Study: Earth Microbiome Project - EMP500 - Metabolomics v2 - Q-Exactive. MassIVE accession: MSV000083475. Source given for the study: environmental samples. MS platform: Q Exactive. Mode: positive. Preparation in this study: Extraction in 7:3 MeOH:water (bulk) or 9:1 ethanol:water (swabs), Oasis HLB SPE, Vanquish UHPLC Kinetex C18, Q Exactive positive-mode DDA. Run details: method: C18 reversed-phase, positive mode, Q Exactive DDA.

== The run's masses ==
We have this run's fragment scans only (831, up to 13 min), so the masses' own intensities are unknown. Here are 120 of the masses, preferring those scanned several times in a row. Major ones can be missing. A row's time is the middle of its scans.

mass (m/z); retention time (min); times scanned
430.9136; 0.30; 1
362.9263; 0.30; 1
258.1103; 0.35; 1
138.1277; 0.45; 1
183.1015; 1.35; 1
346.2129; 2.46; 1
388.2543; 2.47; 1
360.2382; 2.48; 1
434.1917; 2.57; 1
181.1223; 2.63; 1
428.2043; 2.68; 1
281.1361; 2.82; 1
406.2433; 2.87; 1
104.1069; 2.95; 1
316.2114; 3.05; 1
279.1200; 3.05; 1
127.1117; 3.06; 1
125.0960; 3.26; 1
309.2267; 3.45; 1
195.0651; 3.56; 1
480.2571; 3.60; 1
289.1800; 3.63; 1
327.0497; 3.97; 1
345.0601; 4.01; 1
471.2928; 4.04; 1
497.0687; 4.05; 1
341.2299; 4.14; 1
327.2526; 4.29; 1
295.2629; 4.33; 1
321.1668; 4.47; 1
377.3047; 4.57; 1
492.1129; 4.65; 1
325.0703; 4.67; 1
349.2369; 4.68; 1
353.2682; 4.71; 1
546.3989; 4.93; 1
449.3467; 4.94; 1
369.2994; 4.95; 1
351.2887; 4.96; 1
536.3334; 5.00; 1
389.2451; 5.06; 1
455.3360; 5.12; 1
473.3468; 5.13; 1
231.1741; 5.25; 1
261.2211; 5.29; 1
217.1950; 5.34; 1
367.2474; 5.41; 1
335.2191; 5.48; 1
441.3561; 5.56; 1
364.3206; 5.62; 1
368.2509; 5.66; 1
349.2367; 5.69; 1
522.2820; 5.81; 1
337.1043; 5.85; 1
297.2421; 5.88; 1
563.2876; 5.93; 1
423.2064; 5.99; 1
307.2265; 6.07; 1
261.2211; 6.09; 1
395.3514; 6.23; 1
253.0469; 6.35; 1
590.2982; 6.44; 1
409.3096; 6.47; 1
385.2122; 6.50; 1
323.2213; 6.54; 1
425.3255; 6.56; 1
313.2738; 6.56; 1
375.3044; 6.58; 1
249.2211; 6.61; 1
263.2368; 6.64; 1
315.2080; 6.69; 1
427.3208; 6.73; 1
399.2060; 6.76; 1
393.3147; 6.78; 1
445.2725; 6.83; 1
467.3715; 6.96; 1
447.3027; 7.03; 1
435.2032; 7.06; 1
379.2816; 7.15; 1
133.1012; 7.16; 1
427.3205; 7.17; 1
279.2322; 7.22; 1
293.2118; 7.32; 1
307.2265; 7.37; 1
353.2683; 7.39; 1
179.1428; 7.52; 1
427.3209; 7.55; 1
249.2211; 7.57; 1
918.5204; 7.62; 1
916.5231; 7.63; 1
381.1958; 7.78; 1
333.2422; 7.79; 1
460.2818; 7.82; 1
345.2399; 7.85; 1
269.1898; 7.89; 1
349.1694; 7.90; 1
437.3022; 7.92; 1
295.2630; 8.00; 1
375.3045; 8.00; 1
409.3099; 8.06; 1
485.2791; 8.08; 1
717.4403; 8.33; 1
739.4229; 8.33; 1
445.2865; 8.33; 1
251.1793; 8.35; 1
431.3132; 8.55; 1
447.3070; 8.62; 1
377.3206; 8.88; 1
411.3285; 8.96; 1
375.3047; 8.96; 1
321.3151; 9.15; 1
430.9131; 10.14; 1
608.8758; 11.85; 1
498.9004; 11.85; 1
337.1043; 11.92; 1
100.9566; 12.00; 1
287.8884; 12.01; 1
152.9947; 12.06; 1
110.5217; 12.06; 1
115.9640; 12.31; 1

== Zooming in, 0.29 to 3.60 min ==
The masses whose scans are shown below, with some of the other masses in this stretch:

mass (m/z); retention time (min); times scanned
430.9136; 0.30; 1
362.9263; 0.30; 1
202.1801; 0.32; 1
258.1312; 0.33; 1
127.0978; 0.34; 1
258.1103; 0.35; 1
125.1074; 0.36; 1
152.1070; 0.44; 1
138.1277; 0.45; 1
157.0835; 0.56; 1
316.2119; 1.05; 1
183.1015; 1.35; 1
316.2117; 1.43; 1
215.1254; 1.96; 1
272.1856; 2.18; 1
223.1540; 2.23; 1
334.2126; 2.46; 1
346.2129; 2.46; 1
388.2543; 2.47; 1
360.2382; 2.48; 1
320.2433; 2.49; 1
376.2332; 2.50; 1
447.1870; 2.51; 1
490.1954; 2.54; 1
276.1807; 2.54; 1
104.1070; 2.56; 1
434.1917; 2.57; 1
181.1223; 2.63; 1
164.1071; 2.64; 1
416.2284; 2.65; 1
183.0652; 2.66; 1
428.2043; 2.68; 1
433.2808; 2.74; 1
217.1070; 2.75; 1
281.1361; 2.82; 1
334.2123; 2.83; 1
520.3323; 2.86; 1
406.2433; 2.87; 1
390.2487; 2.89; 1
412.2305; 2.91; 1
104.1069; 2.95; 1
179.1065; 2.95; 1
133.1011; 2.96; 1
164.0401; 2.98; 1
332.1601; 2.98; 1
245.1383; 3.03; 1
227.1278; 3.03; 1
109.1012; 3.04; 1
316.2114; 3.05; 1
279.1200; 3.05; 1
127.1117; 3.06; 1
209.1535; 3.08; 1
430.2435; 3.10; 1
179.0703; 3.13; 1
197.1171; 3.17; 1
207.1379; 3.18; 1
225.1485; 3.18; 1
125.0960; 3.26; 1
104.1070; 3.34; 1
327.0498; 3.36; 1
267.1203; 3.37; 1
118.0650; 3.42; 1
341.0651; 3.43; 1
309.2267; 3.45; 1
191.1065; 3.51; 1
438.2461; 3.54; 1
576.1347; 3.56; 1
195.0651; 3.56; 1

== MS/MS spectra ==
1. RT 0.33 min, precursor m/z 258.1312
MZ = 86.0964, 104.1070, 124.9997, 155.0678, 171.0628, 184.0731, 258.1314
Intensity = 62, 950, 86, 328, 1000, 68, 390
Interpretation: Ion formula C10H21NNaO5+; adduct and structure open. This ion alone may not settle the call. Confidence 0.92.
Peak formulas, by exact mass:
- 258.1314: precursor
- 171.0628: C6H12NaO4+
- 155.0678: C6H12NaO3+
- 104.1070: C5H14NO+
- 86.0964: C5H12N+

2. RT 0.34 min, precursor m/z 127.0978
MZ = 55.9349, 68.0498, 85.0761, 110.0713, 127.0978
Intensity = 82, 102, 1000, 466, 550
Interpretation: Ion C5H11N4+, likely [M+H]+ of C5H10N4; structure open. Confidence 0.87.
Peak formulas, by exact mass:
- 127.0978: precursor
- 110.0713: C5H8N3+
- 85.0761: C4H9N2+
- 68.0498: C4H6N+
Candidates for C5H10N4 [M+H]+, with the chance of each:
- 2-(3-cyanopropyl)guanidine, N#CCCCN=C(N)N, p=49%
- 5,6-dihydro-1H-pyridazine-2-carboximidamide, N=C(N)N1C=CCCN1, p=4%
- something else, p=47%

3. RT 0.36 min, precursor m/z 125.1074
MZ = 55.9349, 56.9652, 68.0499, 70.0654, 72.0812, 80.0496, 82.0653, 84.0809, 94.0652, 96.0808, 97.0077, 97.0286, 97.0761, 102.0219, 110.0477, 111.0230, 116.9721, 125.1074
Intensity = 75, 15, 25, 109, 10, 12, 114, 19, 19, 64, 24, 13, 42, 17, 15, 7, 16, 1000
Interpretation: Ion formula C7H13N2+; adduct and structure open. Confidence 1.00. Class: Azepanes.
Peak formulas, by exact mass:
- 125.1074: precursor
- 97.0761: C5H9N2+
- 96.0808: C6H10N+
- 94.0652: C6H8N+
- 84.0809: C5H10N+
- 82.0653: C5H8N+
- 80.0496: C5H6N+
- 72.0812: C4H10N+
- 70.0654: C4H8N+
- 68.0499: C4H6N+

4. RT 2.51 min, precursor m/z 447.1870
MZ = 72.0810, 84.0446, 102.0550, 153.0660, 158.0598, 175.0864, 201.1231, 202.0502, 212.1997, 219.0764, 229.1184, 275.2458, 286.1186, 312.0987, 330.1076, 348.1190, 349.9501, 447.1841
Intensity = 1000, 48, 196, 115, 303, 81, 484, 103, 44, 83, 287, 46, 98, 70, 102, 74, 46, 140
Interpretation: Candidate ion formulas, none certain: C21H27N4O7+, score 0.46. Small ions: 153.0660 C7H9N2O2+, 102.0550 C4H8NO2+, 72.0810 C4H10N+.

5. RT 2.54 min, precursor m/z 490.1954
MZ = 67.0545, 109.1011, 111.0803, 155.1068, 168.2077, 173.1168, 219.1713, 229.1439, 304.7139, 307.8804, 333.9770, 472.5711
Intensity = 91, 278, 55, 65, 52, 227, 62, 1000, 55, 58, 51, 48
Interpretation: Small ions: 173.1168 C9H17O3+, 155.1068 C9H15O2+, 111.0803 C7H11O+, 109.1011 C8H13+, 67.0545 C5H7+.

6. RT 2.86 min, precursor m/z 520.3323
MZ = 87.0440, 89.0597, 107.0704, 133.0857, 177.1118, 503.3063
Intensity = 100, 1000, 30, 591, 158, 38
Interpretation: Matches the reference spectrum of undecaethylene glycol. Formula C22H46O12, ion [M+NH4]+, structure OCCOCCOCCOCCOCCOCCOCCOCCOCCOCCOCCO.
Peak formulas, by exact mass:
- 503.3063: C22H47O12+
- 177.1118: C8H17O4+
- 89.0597: C4H9O2+
- 87.0440: C4H7O2+

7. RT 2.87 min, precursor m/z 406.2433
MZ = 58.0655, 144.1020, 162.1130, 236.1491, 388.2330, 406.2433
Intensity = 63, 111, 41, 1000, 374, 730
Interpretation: Ion C19H36NO8+, likely [M+H]+ of C19H35NO8; structure open. Confidence 0.98. Class: Fatty Acyls.
Peak formulas, by exact mass:
- 406.2433: precursor
- 388.2330: C19H34NO7+
- 236.1491: C10H22NO5+
- 162.1130: C7H16NO3+
- 144.1020: C7H14NO2+
- 58.0655: C3H8N+

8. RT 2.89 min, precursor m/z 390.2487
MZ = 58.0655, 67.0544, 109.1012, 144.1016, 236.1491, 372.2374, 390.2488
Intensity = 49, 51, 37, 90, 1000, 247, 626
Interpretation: Tentative composition C19H36NO7+. This ion alone may not settle the call. Confidence 0.51.
Peak formulas, by exact mass:
- 390.2488: precursor
- 372.2374: C19H34NO6+
- 236.1491: C10H22NO5+
- 144.1016: C7H14NO2+
- 67.0544: C5H7+
- 58.0655: C3H8N+

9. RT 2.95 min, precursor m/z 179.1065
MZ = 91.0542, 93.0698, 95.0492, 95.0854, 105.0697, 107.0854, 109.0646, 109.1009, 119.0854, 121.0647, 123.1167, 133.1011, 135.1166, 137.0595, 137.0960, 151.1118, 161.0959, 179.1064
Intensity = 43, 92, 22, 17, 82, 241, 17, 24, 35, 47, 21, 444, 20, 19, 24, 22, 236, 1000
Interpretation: Ion formula C11H15O2+; adduct and structure open. Confidence 1.00.
Peak formulas, by exact mass:
- 179.1064: precursor
- 161.0959: C11H13O+
- 151.1118: C10H15O+
- 137.0960: C9H13O+
- 137.0595: C8H9O2+
- 121.0647: C8H9O+
- 119.0854: C9H11+
- 109.1009: C8H13+
- 107.0854: C8H11+
- 105.0697: C8H9+
- 95.0492: C6H7O+
- 93.0698: C7H9+
- 91.0542: C7H7+

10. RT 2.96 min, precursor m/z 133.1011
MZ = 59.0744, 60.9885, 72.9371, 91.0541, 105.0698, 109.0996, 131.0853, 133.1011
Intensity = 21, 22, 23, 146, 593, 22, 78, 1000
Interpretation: Ion formula C10H13+; adduct and structure open. Confidence 1.00.
Peak formulas, by exact mass:
- 105.0698: C8H9+
- 91.0541: C7H7+

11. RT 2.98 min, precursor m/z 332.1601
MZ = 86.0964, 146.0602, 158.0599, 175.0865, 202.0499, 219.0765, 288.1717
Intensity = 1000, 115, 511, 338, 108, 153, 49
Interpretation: Ion formula C17H22N3O4+; adduct and structure open. Confidence 0.94. Class: Carboxylic acids and derivatives.
Peak formulas, by exact mass:
- 219.0765: C11H11N2O3+
- 202.0499: C11H8NO3+
- 175.0865: C10H11N2O+
- 158.0599: C10H8NO+
- 146.0602: C9H8NO+
- 86.0964: C5H12N+

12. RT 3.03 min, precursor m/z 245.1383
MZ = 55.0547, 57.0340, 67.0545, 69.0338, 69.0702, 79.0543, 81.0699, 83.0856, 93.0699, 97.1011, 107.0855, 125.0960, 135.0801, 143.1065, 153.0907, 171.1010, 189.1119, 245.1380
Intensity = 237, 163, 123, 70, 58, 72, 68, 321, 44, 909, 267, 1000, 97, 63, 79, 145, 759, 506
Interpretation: Ion formula C12H21O5+; adduct and structure open. Confidence 1.00.
Peak formulas, by exact mass:
- 245.1380: precursor
- 189.1119: C9H17O4+
- 171.1010: C9H15O3+
- 153.0907: C9H13O2+
- 143.1065: C8H15O2+
- 135.0801: C9H11O+
- 125.0960: C8H13O+
- 107.0855: C8H11+
- 97.1011: C7H13+
- 93.0699: C7H9+
- 83.0856: C6H11+
- 81.0699: C6H9+
- 79.0543: C6H7+
- 69.0702: C5H9+
- 69.0338: C4H5O+
- 67.0545: C5H7+
- 57.0340: C3H5O+
- 55.0547: C4H7+

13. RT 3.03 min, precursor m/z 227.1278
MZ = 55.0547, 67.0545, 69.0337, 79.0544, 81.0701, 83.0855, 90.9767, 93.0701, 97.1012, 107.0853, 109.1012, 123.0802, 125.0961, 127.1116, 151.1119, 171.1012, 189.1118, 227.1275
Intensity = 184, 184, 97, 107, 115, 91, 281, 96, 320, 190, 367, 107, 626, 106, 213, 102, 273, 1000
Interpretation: Ion formula C12H19O4+; adduct and structure open. Confidence 0.99.
Peak formulas, by exact mass:
- 227.1275: precursor
- 189.1118: C9H17O4+
- 171.1012: C9H15O3+
- 151.1119: C10H15O+
- 127.1116: C8H15O+
- 125.0961: C8H13O+
- 123.0802: C8H11O+
- 109.1012: C8H13+
- 107.0853: C8H11+
- 97.1012: C7H13+
- 93.0701: C7H9+
- 83.0855: C6H11+
- 81.0701: C6H9+
- 79.0544: C6H7+
- 69.0337: C4H5O+
- 67.0545: C5H7+
- 55.0547: C4H7+

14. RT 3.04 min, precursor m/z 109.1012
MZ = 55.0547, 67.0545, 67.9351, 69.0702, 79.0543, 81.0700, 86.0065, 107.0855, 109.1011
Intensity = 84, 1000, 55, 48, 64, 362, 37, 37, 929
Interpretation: Ion formula C8H13+; adduct and structure open. Confidence 1.00.
Peak formulas, by exact mass:
- 109.1011: precursor
- 81.0700: C6H9+
- 79.0543: C6H7+
- 69.0702: C5H9+
- 67.0545: C5H7+
- 55.0547: C4H7+

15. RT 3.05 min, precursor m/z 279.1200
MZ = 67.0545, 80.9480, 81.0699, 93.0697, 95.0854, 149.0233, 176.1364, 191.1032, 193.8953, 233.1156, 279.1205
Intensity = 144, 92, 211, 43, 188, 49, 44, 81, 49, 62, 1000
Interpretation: Ion formula C13H20NaO5+; adduct and structure open. This ion alone may not settle the call. Confidence 0.96.
Peak formulas, by exact mass:
- 279.1205: precursor
- 233.1156: C12H18NaO3+
- 191.1032: C10H16NaO2+
- 149.0233: C8H5O3+
- 95.0854: C7H11+
- 93.0697: C7H9+
- 81.0699: C6H9+
- 67.0545: C5H7+

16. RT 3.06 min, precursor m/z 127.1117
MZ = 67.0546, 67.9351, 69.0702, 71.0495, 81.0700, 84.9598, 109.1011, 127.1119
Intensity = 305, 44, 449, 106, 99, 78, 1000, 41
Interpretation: Ion formula C8H15O+; adduct and structure open. Confidence 1.00.
Peak formulas, by exact mass:
- 127.1119: precursor
- 109.1011: C8H13+
- 81.0700: C6H9+
- 71.0495: C4H7O+
- 69.0702: C5H9+
- 67.0546: C5H7+

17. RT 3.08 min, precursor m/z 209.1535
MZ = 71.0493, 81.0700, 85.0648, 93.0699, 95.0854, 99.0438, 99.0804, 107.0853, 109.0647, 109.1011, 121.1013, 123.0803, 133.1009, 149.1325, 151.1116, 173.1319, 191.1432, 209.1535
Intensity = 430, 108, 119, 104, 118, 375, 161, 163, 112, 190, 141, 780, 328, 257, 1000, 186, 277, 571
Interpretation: Ion formula C13H21O2+; adduct and structure open. Confidence 1.00.
Peak formulas, by exact mass:
- 209.1535: precursor
- 191.1432: C13H19O+
- 173.1319: C13H17+
- 151.1116: C10H15O+
- 123.0803: C8H11O+
- 109.1011: C8H13+
- 109.0647: C7H9O+
- 107.0853: C8H11+
- 99.0804: C6H11O+
- 99.0438: C5H7O2+
- 95.0854: C7H11+
- 93.0699: C7H9+
- 85.0648: C5H9O+
- 81.0700: C6H9+
- 71.0493: C4H7O+

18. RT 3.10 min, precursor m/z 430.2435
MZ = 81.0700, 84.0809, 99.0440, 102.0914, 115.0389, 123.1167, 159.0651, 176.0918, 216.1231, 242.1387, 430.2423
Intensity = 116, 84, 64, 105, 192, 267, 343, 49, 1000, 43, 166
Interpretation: Ion formula C21H36NO8+; adduct and structure open. Confidence 0.99.
Peak formulas, by exact mass:
- 430.2423: precursor
- 242.1387: C12H20NO4+
- 216.1231: C10H18NO4+
- 176.0918: C7H14NO4+
- 159.0651: C7H11O4+
- 115.0389: C5H7O3+
- 102.0914: C5H12NO+
- 99.0440: C5H7O2+
- 84.0809: C5H10N+
- 81.0700: C6H9+

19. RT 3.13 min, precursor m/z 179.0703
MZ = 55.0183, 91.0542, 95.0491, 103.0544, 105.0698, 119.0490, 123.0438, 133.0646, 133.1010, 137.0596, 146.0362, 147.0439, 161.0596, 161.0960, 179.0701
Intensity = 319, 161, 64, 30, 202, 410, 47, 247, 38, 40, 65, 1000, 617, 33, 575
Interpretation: Neutral formula C10H10O3 ([M+H]+); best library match Coniferyl aldehyde, SMILES COc1cc(C=CC=O)ccc1O. Class: Benzenoids > Phenols.
Peak formulas, by exact mass:
- 179.0701: precursor
- 161.0596: C10H9O2+
- 147.0439: C9H7O2+ coumaroyl acylium
- 137.0596: C8H9O2+
- 133.0646: C9H9O+
- 123.0438: C7H7O2+
- 119.0490: C8H7O+
- 105.0698: C8H9+
- 103.0544: C8H7+
- 95.0491: C6H7O+
- 91.0542: C7H7+ benzyl/tropylium
- 55.0183: C3H3O+

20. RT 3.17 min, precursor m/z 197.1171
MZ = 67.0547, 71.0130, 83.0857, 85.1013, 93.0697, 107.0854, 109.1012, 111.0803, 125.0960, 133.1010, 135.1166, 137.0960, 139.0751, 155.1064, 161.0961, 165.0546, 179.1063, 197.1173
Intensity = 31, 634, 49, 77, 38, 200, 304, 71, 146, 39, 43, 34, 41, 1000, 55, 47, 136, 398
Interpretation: Ion formula C11H17O3+; adduct and structure open. Confidence 0.99.
Peak formulas, by exact mass:
- 197.1173: precursor
- 179.1063: C11H15O2+
- 161.0961: C11H13O+
- 155.1064: C9H15O2+
- 139.0751: C8H11O2+
- 125.0960: C8H13O+
- 111.0803: C7H11O+
- 109.1012: C8H13+
- 107.0854: C8H11+
- 85.1013: C6H13+
- 83.0857: C6H11+
- 71.0130: C3H3O2+

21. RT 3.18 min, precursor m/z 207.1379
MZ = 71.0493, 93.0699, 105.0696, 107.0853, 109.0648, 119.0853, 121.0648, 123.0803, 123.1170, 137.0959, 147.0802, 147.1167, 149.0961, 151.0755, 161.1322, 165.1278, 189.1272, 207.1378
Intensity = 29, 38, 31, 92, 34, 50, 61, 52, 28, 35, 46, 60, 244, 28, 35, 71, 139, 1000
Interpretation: Ion formula C13H19O2+; adduct and structure open. Confidence 1.00.
Peak formulas, by exact mass:
- 207.1378: precursor
- 189.1272: C13H17O+
- 165.1278: C11H17O+
- 161.1322: C12H17+
- 151.0755: C9H11O2+
- 149.0961: C10H13O+
- 147.0802: C10H11O+
- 137.0959: C9H13O+
- 123.0803: C8H11O+
- 121.0648: C8H9O+
- 119.0853: C9H11+
- 109.0648: C7H9O+
- 107.0853: C8H11+
- 105.0696: C8H9+
- 93.0699: C7H9+
- 71.0493: C4H7O+

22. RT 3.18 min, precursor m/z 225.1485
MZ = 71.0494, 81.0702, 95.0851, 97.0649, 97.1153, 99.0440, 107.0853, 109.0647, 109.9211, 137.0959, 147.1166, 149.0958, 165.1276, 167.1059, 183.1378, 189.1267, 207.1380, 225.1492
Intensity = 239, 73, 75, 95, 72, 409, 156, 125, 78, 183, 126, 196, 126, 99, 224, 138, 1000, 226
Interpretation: Ion C13H21O3+, likely [M+H]+ of C13H20O3; structure open. Confidence 0.92.
Peak formulas, by exact mass:
- 225.1492: precursor
- 207.1380: C13H19O2+
- 189.1267: C13H17O+
- 183.1378: C11H19O2+
- 167.1059: C10H15O2+
- 165.1276: C11H17O+
- 149.0958: C10H13O+
- 137.0959: C9H13O+
- 109.0647: C7H9O+
- 107.0853: C8H11+
- 99.0440: C5H7O2+
- 97.0649: C6H9O+
- 95.0851: C7H11+
- 81.0702: C6H9+
- 71.0494: C4H7O+

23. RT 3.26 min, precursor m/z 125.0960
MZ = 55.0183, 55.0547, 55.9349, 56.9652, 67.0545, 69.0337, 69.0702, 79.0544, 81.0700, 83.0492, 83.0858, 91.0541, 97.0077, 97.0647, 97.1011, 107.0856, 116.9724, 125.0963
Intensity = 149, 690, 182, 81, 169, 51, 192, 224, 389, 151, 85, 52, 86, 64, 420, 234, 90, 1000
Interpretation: Ion formula C8H13O+; adduct and structure open. Confidence 1.00.
Peak formulas, by exact mass:
- 125.0963: precursor
- 107.0856: C8H11+
- 97.1011: C7H13+
- 97.0647: C6H9O+
- 91.0541: C7H7+
- 83.0858: C6H11+
- 83.0492: C5H7O+
- 81.0700: C6H9+
- 79.0544: C6H7+
- 69.0702: C5H9+
- 69.0337: C4H5O+
- 67.0545: C5H7+
- 55.0547: C4H7+
- 55.0183: C3H3O+

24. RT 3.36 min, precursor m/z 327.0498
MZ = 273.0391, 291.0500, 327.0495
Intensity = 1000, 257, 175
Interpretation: Candidate ion formulas, none certain: C17H11O7+, score 0.84. The first would be C17H10O7 as [M+H]+.

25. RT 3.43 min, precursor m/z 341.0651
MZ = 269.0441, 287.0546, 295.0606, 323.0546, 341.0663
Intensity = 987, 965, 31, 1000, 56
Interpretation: Ion formula C18H13O7+; adduct and structure open. Confidence 1.00.
Peak formulas, by exact mass:
- 341.0663: precursor
- 323.0546: C18H11O6+
- 287.0546: C15H11O6+
- 269.0441: C15H9O5+

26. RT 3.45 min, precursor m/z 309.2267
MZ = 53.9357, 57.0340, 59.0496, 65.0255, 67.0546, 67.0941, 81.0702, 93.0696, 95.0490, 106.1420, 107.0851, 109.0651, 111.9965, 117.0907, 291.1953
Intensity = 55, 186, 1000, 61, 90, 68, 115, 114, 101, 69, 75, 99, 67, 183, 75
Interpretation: Ion C15H33O6+, likely [M+H]+ of C15H32O6; structure open. Confidence 0.94.
Peak formulas, by exact mass:
- 117.0907: C6H13O2+
- 109.0651: C7H9O+
- 107.0851: C8H11+
- 95.0490: C6H7O+
- 93.0696: C7H9+
- 81.0702: C6H9+
- 67.0546: C5H7+
- 59.0496: C3H7O+
- 57.0340: C3H5O+
Candidates for C15H32O6 [M+H]+, with the chance of each:
- PPG (5), CC(O)COC(C)COC(C)COC(C)COC(C)CO, p=28%
- CC(O)COCC(C)OC(C)COCC(C)OC(C)CO, p=8%
- CC(O)COC(C)COCC(C)OCC(C)OCC(C)O, p=4%
- OCCCOCCCOCCCOCCCOCCCO, p=3%
- something else, p=57%

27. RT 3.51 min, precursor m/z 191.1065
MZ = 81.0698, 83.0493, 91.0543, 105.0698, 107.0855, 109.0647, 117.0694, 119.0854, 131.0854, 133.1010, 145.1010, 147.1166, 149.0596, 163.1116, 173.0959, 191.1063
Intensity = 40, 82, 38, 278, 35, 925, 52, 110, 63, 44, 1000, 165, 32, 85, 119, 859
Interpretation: Ion formula C12H15O2+; adduct and structure open. Confidence 1.00.
Peak formulas, by exact mass:
- 191.1063: precursor
- 173.0959: C12H13O+
- 163.1116: C11H15O+
- 131.0854: C10H11+
- 119.0854: C9H11+
- 117.0694: C9H9+
- 109.0647: C7H9O+
- 105.0698: C8H9+
- 83.0493: C5H7O+

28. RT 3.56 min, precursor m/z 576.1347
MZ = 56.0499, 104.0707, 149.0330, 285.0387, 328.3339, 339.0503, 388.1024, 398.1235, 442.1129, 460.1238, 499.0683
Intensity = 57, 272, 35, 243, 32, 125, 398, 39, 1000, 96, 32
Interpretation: Formula only (level 4): ion C26H26NO14+; adduct uncertain.
Peak formulas, by exact mass:
- 460.1238: C22H22NO10+
- 442.1129: C22H20NO9+
- 388.1024: C19H18NO8+
- 339.0503: C18H11O7+
- 285.0387: C15H9O6+

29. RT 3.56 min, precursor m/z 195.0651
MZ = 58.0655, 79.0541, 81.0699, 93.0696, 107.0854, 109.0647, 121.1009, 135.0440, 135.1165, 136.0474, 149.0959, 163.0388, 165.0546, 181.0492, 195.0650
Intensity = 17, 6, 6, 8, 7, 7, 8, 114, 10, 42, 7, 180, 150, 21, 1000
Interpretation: Ion formula C10H11O4+; adduct and structure open. Confidence 1.00.
Peak formulas, by exact mass:
- 195.0650: precursor
- 181.0492: C9H9O4+
- 165.0546: C9H9O3+
- 163.0388: C9H7O3+
- 135.0440: C8H7O2+
- 93.0696: C7H9+

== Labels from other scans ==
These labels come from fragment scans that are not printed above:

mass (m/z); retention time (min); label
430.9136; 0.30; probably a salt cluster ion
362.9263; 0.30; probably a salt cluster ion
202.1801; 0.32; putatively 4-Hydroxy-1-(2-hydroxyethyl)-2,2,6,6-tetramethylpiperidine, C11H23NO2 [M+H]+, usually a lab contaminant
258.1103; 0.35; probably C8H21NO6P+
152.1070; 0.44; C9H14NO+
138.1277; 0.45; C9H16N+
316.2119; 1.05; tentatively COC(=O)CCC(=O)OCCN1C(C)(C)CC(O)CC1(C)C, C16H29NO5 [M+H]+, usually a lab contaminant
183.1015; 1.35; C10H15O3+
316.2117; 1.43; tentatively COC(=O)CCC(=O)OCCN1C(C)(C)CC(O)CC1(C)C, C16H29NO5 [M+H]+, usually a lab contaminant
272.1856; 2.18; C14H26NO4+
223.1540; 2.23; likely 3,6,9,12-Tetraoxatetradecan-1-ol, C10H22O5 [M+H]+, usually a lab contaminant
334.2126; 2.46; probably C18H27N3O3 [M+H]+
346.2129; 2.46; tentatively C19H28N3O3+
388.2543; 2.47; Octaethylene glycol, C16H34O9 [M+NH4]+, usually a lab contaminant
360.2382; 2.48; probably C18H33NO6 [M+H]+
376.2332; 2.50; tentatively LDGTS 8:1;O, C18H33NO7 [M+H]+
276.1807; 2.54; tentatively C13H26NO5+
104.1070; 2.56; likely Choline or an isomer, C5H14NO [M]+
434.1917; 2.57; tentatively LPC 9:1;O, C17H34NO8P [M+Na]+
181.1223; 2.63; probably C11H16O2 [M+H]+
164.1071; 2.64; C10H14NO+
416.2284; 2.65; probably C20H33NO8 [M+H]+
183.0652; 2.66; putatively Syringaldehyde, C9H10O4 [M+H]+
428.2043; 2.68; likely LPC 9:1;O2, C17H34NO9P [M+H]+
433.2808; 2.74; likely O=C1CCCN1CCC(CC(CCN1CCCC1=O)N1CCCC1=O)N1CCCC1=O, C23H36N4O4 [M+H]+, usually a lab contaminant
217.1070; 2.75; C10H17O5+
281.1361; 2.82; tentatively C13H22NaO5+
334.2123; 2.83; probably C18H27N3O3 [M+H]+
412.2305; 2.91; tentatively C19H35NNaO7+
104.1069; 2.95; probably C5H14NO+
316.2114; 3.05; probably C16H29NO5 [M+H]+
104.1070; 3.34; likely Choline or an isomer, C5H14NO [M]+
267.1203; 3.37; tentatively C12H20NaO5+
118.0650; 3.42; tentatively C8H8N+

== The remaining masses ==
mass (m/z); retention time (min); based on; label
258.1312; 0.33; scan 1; probably C10H21NNaO5+
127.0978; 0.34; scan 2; probably C5H10N4 [M+H]+
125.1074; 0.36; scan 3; C7H13N2+
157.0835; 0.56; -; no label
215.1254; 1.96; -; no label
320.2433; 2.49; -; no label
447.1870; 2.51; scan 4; no label
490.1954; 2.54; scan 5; no label
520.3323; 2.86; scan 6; putatively undecaethylene glycol, C22H46O12 [M+NH4]+, usually a lab contaminant
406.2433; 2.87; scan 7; probably C19H35NO8 [M+H]+
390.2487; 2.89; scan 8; tentatively C19H36NO7+
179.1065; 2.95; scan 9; C11H15O2+
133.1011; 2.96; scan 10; C10H13+
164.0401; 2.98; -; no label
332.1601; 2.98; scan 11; C17H22N3O4+
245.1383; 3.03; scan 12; C12H21O5+
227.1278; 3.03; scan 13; C12H19O4+
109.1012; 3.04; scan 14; C8H13+
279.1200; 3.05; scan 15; probably C13H20NaO5+
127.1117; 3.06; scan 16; C8H15O+
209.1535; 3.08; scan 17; C13H21O2+
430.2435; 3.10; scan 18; C21H36NO8+
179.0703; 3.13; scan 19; putatively Coniferyl aldehyde, C10H10O3 [M+H]+
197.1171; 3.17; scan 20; C11H17O3+
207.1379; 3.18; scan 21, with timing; probably [M+H-H2O]+ of the molecule that gives 225.1485 (C13H20O3)
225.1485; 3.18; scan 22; probably C13H20O3 [M+H]+
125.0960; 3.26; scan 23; C8H13O+
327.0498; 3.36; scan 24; no label
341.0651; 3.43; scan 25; C18H13O7+
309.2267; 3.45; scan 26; probably C15H32O6 [M+H]+
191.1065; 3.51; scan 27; C12H15O2+
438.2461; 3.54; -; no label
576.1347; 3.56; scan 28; C26H26NO14+
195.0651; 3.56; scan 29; C10H11O4+

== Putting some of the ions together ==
- At 3.18 min, 2 masses probably come from one molecule, C13H20O3: 225.1485 [M+H]+ and 207.1379 [M+H-H2O]+.